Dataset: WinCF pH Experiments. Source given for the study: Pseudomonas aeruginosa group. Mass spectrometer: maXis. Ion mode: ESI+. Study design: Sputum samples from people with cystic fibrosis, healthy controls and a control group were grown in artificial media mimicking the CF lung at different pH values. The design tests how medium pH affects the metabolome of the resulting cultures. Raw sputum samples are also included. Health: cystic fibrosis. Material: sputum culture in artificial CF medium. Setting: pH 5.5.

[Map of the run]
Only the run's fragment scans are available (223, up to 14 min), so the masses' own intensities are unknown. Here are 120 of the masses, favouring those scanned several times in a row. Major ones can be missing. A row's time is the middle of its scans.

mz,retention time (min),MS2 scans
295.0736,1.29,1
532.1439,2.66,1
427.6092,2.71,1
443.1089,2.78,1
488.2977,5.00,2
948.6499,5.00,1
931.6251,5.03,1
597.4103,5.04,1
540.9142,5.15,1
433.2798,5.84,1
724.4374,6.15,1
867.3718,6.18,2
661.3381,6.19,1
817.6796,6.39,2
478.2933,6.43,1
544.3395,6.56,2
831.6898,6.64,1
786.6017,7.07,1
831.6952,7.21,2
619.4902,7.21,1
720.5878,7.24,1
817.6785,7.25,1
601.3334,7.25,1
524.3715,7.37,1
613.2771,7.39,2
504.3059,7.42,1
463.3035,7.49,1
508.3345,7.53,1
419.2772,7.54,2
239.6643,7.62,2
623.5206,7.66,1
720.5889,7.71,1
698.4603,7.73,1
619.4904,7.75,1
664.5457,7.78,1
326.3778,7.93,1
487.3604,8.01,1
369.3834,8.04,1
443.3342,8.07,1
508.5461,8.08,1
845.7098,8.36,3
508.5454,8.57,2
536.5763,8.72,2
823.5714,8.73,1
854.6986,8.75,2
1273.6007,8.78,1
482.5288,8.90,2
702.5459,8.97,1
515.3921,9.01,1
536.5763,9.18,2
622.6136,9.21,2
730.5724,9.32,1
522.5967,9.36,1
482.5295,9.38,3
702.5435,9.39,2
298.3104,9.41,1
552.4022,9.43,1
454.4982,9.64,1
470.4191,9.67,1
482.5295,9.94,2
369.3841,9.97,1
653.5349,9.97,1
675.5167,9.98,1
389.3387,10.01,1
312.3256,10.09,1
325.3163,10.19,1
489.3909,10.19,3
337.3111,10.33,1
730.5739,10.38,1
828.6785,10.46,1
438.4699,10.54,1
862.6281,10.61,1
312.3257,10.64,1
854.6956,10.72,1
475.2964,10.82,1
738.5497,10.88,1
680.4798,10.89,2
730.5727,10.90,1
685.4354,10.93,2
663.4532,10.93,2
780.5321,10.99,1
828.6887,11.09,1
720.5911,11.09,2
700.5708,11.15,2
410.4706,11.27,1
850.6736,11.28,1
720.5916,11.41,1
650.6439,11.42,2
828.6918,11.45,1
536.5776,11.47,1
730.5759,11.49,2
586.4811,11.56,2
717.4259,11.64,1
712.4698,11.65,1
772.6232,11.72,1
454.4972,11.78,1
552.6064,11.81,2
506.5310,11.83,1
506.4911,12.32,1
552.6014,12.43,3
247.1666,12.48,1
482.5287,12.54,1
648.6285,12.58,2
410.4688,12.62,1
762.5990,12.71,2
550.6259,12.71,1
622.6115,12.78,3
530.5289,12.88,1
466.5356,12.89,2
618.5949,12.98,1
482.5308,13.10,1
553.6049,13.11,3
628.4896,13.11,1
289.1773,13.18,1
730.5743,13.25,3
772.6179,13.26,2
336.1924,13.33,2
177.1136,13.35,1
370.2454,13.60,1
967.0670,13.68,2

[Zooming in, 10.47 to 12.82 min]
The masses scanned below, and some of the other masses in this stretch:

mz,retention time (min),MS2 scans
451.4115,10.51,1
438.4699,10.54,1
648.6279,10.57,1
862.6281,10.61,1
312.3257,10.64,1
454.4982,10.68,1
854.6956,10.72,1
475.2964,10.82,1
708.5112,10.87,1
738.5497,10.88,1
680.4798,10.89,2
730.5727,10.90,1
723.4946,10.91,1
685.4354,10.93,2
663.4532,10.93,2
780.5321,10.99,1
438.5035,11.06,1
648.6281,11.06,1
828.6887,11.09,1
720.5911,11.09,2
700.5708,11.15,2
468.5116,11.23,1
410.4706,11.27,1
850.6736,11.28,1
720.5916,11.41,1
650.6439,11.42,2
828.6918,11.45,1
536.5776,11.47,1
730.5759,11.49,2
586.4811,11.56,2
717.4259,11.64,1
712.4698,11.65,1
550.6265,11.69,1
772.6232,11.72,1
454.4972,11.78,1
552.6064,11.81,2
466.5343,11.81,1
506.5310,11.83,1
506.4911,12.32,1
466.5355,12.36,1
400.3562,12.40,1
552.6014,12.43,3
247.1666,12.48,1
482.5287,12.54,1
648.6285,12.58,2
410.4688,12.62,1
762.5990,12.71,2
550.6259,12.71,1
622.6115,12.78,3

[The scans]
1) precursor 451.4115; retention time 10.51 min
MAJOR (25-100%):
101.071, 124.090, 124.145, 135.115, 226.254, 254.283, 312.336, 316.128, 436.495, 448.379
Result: Low-mass fragments fit 101.071 C4H9N2O+. Formula: undetermined. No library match.

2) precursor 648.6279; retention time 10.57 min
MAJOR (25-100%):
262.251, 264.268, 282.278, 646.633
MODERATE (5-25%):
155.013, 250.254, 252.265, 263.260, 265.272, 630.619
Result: Level 3: Cer 42:2;O2 | C42H81NO3 | [M+H]+.
Assigned peaks: m/z 630.619 C42H80NO2+ | m/z 282.278 C18H36NO+ | m/z 264.268 C18H34N+ | m/z 262.251 C18H32N+ | m/z 250.254 C17H32N+

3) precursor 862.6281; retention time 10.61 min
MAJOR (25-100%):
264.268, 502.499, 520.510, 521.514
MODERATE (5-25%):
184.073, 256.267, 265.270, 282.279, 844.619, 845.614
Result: Level 3: C46H87NO13 | [M+H]+ | Hex2Cer 18:1;O2/16:0 or isomer. Double-bond positions are not determined.
Assigned peaks: m/z 844.619 C46H86NO12+ | m/z 520.510 C34H66NO2+ | m/z 502.499 C34H64NO+ | m/z 282.279 C18H36NO+ | m/z 264.268 C18H34N+

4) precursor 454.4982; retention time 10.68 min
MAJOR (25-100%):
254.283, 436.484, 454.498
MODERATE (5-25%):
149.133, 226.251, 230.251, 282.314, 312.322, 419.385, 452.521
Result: Best ion formula, uncertain: C30H64NO+.

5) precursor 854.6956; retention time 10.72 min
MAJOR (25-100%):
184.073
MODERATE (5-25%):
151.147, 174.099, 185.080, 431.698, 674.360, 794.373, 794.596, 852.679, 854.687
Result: ether phosphatidylcholine; PC O-42:3; C50H96NO7P; [M+H]+. Only the total of carbons and double bonds is known.
Assigned peaks: m/z 185.080 C9H13O4+ | m/z 184.073 C5H15NO4P+

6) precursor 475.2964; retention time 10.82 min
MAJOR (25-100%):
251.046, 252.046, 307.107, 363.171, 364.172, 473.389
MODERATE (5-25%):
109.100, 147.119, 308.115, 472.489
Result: Best ion formula, uncertain: C28H44O4P+.
Assigned peaks: m/z 363.171 C20H28O4P+ | m/z 308.115 C16H21O4P+• | m/z 307.107 C16H20O4P+ | m/z 251.046 C12H12O4P+ | m/z 109.100 C8H13+
Ranked candidates for C28H43O4P [M+H]+: CC(C)(C)CC(C)(C)c1ccc(OP(=O)(O)Oc2ccc(C(C)(C)CC(C)(C)C)cc2)cc1, p=38% | bis(4-tert-butylphenyl) 2-ethylhexyl phosphate, CCCCC(CC)COP(=O)(Oc1ccc(C(C)(C)C)cc1)Oc1ccc(C(C)(C)C)cc1, p=13% | bis(2,4-ditert-butylphenyl) hydrogen phosphate, CC(C)(C)c1ccc(OP(=O)(O)Oc2ccc(C(C)(C)C)cc2C(C)(C)C)c(C(C)(C)C)c1, p=5% | something else, p=44%

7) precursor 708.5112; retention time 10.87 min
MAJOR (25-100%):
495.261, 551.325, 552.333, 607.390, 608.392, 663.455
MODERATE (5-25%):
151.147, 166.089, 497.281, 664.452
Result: Precursor loses C2H7N to 663.455. Formula: undetermined. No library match.

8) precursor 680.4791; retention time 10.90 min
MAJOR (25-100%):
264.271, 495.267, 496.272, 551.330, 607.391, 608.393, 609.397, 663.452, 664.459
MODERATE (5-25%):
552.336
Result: [M+NH4]+ of C42H63O4P, probably Tris(2,4-di-tert-butylphenyl)phosphate, CC(C)(C)c1ccc(OP(=O)(Oc2ccc(C(C)(C)C)cc2C(C)(C)C)Oc2ccc(C(C)(C)C)cc2C(C)(C)C)c(C(C)(C)C)c1. Likely class: Organic phosphoric acids and derivatives.
Assigned peaks: m/z 664.459 C42H65O4P+• | m/z 663.452 C42H64O4P+ | m/z 607.391 C38H56O4P+ | m/z 551.330 C34H48O4P+ | m/z 495.267 C30H40O4P+
Ranked candidates for C42H63O4P [M+NH4]+: Tris(2,4-di-tert-butylphenyl)phosphate, CC(C)(C)c1ccc(OP(=O)(Oc2ccc(C(C)(C)C)cc2C(C)(C)C)Oc2ccc(C(C)(C)C)cc2C(C)(C)C)c(C(C)(C)C)c1, p=78% | something else, p=22%

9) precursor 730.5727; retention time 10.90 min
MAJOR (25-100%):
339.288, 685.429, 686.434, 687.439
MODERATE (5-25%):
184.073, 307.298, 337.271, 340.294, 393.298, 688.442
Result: Best ion formula, uncertain: C41H81NO7P+.

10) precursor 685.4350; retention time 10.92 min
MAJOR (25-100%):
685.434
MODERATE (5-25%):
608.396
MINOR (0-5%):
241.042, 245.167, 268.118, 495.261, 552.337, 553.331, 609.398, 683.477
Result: Comes out with scan 8, and together they fit one molecule, C42H63O4P, as [M+NH4]+ there and [M+Na]+ here. That would make the ion C42H63NaO4P+.

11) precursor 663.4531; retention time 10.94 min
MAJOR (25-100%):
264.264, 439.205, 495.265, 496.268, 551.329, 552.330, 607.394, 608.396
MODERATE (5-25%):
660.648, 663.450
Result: Elutes with scan 8, and together they fit one molecule, C42H63O4P, as [M+NH4]+ there and [M+H]+ here. [M+H]+ of C42H63O4P, probably Tris(2,4-di-tert-butylphenyl)phosphate, CC(C)(C)c1ccc(OP(=O)(Oc2ccc(C(C)(C)C)cc2C(C)(C)C)Oc2ccc(C(C)(C)C)cc2C(C)(C)C)c(C(C)(C)C)c1. Likely class: Organic phosphoric acids and derivatives.
Assigned peaks: m/z 663.450 C42H64O4P+ precursor | m/z 608.396 C38H57O4P+• | m/z 551.329 C34H48O4P+ | m/z 495.265 C30H40O4P+ | m/z 439.205 C26H32O4P+
Ranked candidates for C42H63O4P [M+H]+: Tris(2,4-di-tert-butylphenyl)phosphate, CC(C)(C)c1ccc(OP(=O)(Oc2ccc(C(C)(C)C)cc2C(C)(C)C)Oc2ccc(C(C)(C)C)cc2C(C)(C)C)c(C(C)(C)C)c1, p=78% | something else, p=22%

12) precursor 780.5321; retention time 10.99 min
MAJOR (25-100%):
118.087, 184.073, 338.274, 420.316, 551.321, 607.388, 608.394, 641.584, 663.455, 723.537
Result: Low-mass fragments fit 118.087 C5H12NO2+. Formula: undetermined. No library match.

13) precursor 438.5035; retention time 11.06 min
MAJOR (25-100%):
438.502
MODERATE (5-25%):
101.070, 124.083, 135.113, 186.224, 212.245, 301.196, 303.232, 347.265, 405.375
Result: Best ion formula, uncertain: C30H64N+. This scan alone may not settle the call.

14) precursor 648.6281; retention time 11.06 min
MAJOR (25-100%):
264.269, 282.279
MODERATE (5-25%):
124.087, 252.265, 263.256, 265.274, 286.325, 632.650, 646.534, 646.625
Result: ceramide; Cer 18:1;O2/24:1; C42H81NO3; [M+H]+.
Assigned peaks: m/z 282.279 C18H36NO+ | m/z 264.269 C18H34N+

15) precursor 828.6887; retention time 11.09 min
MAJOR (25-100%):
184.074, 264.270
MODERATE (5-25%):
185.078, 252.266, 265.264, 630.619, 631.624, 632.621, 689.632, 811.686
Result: Level 3: PC O-40:2 | C48H94NO7P | [M+H]+.
Assigned peaks: m/z 630.619 C42H80NO2+ | m/z 184.074 C5H15NO4P+

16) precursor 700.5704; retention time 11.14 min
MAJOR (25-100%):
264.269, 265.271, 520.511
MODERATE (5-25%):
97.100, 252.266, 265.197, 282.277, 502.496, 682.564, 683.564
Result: The fragments point to hexosylceramide: HexCer 18:1;O2/16:0, C40H77NO8, [M+H]+.
Assigned peaks: m/z 682.564 C40H76NO7+ | m/z 520.511 C34H66NO2+ | m/z 502.496 C34H64NO+ | m/z 264.269 C18H34N+ | m/z 97.100 C7H13+

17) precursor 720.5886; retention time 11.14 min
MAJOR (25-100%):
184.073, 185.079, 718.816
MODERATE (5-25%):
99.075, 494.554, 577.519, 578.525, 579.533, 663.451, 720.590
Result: Level 3: PC O-32:0 | C40H82NO7P | [M+H]+.
Assigned peaks: m/z 720.590 C40H83NO7P+ precursor | m/z 579.533 C37H71O4+ | m/z 578.525 C33H73NO4P+ | m/z 577.519 C37H69O4+ | m/z 184.073 C5H15NO4P+

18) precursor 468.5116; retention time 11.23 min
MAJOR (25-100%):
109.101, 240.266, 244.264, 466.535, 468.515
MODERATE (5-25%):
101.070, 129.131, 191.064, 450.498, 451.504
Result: Best ion formula, uncertain: C31H66NO+. This scan alone may not settle the call. Some main peaks are unassigned, so the spectrum may be mixed.

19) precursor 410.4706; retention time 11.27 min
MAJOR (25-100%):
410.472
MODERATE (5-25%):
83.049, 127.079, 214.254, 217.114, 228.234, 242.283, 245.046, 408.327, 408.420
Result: Best ion formula, uncertain: C28H60N+. This scan alone may not settle the call. Some main peaks are unassigned, so the spectrum may be mixed.

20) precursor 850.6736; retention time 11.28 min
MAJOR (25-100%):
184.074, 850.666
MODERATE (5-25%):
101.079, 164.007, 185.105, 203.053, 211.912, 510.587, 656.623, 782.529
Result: Best ion formula, uncertain: C50H93NO7P+. This scan alone may not settle the call.

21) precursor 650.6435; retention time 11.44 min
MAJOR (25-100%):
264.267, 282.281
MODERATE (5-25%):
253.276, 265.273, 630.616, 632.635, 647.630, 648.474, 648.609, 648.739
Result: Lipid: Cer 18:1;O2/24:0 (C42H83NO3, [M+H]+).
Assigned peaks: m/z 632.635 C42H82NO2+ | m/z 264.267 C18H34N+

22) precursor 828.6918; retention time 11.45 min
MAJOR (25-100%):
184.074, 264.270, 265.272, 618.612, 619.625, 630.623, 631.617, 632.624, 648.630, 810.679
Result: Precursor loses H2O to 810.679, C6H12O6 to 648.630. Formula: undetermined. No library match.

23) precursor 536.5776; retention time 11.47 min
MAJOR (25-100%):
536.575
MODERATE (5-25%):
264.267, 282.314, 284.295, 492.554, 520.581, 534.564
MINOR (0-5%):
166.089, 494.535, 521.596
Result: Best ion formula, uncertain: C36H74NO+. This scan alone may not settle the call.

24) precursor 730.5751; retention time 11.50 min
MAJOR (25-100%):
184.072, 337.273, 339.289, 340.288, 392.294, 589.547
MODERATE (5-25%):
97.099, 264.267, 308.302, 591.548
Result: Best ion formula, uncertain: C41H81NO7P+. Likely class: Glycerophospholipids.
Assigned peaks: m/z 591.548 C35H76O4P+ | m/z 339.289 C21H39O3+ | m/z 337.273 C21H37O3+ | m/z 264.267 C18H34N+ | m/z 184.072 C5H15NO4P+

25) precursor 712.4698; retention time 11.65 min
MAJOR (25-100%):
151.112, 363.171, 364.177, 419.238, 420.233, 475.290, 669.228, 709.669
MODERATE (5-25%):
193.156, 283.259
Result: Formula: undetermined. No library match.

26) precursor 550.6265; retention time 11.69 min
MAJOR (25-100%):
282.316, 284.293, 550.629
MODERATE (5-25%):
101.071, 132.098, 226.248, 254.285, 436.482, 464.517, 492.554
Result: Best ion formula, uncertain: C38H80N+. This scan alone may not settle the call. Some main peaks are unassigned, so the spectrum may be mixed.

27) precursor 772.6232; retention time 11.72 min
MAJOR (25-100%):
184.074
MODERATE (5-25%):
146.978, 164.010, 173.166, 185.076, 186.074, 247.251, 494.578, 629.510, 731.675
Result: C44H87NO7P+; most likely C44H86NO7P as [M+H]+. No structure assigned. Likely class: Glycerophospholipids.
Assigned peaks: m/z 184.074 C5H15NO4P+ | m/z 164.010 C4H7NO4P+

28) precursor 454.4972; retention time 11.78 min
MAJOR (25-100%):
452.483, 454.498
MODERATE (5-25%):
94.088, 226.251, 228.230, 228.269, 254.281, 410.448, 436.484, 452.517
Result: Best ion formula, uncertain: C30H64NO+.

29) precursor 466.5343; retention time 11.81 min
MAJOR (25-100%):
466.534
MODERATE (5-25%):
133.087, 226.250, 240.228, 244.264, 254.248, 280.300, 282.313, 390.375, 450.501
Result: Best ion formula, uncertain: C32H68N+. Some main peaks are unassigned, so the spectrum may be mixed.

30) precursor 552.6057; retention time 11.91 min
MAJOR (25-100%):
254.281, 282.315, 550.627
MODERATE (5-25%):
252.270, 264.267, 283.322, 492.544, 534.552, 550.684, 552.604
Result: Best ion formula, uncertain: C37H78NO+. This scan alone may not settle the call. Some main peaks are unassigned, so the spectrum may be mixed.

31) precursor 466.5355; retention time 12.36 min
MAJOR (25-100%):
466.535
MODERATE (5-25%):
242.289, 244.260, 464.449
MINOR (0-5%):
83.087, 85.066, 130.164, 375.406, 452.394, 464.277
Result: Best ion formula, uncertain: C32H68N+.

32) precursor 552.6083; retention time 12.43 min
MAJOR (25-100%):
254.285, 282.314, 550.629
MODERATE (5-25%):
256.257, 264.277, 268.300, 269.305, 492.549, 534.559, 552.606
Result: Best ion formula, uncertain: C37H78NO+. This scan alone may not settle the call.

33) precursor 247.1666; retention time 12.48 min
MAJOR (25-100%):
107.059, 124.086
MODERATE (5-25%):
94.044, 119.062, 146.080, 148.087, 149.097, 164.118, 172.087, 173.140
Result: The ion is C12H19N6+.

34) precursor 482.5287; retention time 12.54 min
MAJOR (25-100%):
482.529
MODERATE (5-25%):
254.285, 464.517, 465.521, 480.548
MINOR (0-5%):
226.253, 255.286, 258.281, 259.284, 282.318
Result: The ion is C32H68NO+. This scan alone may not settle the call.

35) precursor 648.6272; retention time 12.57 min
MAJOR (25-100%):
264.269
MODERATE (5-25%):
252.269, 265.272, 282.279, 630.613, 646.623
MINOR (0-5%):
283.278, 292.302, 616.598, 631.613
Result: Level 3: Cer 18:1;O2/24:1 | C42H81NO3 | [M+H]+. Double-bond positions are not determined.
Assigned peaks: m/z 282.279 C18H36NO+ | m/z 264.269 C18H34N+ | m/z 252.269 C17H34N+

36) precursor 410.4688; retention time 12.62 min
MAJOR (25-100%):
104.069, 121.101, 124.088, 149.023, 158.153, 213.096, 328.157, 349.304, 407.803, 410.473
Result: Low-mass fragments fit 121.101 C9H13+. Formula: undetermined. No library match.

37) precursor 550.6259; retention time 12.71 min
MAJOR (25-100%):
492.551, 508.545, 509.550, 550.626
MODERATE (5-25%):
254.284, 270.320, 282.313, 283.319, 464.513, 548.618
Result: Best ion formula, uncertain: C38H80N+. This scan alone may not settle the call. Some main peaks are unassigned, so the spectrum may be mixed.

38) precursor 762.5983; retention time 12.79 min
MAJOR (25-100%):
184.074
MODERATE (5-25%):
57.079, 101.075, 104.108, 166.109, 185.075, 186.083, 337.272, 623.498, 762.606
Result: Fragments are those of a phosphatidylcholine. Mass fits PC 34:0, C42H84NO8P, as [M+H]+.
Assigned peaks: m/z 762.606 C42H85NO8P+ precursor | m/z 623.498 C34H72O7P+ | m/z 337.272 C21H37O3+ | m/z 184.074 C5H15NO4P+ | m/z 104.108 C5H14NO+

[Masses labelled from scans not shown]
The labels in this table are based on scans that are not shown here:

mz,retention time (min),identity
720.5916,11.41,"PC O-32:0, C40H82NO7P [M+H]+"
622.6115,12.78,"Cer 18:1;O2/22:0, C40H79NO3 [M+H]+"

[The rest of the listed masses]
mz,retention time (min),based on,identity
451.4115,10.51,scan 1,not assigned
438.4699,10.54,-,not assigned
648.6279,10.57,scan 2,"Cer 42:2;O2, C42H81NO3 [M+H]+"
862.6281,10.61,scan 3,"tentatively Hex2Cer 18:1;O2/16:0 or an isomer, C46H87NO13 [M+H]+"
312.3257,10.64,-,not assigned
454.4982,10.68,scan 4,tentatively C30H64NO+
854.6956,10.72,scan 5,"PC O-42:3, C50H96NO7P [M+H]+"
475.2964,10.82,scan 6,tentatively C28H44O4P+
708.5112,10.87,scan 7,not assigned
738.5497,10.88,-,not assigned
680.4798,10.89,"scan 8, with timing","probably [M+NH4]+ of the molecule that gives 663.4532 (likely Tris(2,4-di-tert-butylphenyl)phosphate), usually a lab contaminant"
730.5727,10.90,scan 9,tentatively C41H81NO7P+
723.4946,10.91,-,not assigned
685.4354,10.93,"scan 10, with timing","probably [M+Na]+ of the molecule that gives 663.4532 (likely Tris(2,4-di-tert-butylphenyl)phosphate), usually a lab contaminant"
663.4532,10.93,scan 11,"likely Tris(2,4-di-tert-butylphenyl)phosphate, C42H63O4P [M+H]+, usually a lab contaminant"
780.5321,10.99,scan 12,not assigned
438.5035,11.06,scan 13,tentatively C30H64N+
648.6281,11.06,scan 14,"Cer 18:1;O2/24:1, C42H81NO3 [M+H]+"
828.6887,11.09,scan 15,"PC O-40:2, C48H94NO7P [M+H]+"
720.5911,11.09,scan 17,"PC O-32:0, C40H82NO7P [M+H]+"
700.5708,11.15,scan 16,"HexCer 18:1;O2/16:0, C40H77NO8 [M+H]+"
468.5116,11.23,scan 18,tentatively C31H66NO+ (the spectrum may be mixed)
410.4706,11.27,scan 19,tentatively C28H60N+ (the spectrum may be mixed)
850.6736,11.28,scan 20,tentatively C50H93NO7P+
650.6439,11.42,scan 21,"Cer 18:1;O2/24:0, C42H83NO3 [M+H]+"
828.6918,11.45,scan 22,not assigned
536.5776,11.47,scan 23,tentatively C36H74NO+
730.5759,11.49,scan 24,tentatively C41H81NO7P+
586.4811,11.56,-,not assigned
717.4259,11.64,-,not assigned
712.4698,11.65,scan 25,not assigned
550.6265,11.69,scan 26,tentatively C38H80N+ (the spectrum may be mixed)
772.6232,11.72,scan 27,probably C44H86NO7P [M+H]+
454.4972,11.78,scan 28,tentatively C30H64NO+
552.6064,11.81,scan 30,tentatively C37H78NO+ (the spectrum may be mixed)
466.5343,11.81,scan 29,tentatively C32H68N+ (the spectrum may be mixed)
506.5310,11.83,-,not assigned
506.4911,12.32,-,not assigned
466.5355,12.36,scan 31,tentatively C32H68N+
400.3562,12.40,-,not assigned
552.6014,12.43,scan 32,tentatively C37H78NO+
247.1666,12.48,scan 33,probably C12H19N6+
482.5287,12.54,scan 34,probably C32H68NO+
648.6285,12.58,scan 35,"Cer 18:1;O2/24:1, C42H81NO3 [M+H]+"
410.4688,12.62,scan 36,not assigned
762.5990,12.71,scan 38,"PC 34:0, C42H84NO8P [M+H]+"
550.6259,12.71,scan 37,tentatively C38H80N+ (the spectrum may be mixed)

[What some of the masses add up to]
- At 10.93 min, 3 masses probably come from one molecule, likely Tris(2,4-di-tert-butylphenyl)phosphate (C42H63O4P), usually a lab contaminant: 663.4532 [M+H]+, 685.4354 [M+Na]+ and 680.4798 [M+NH4]+.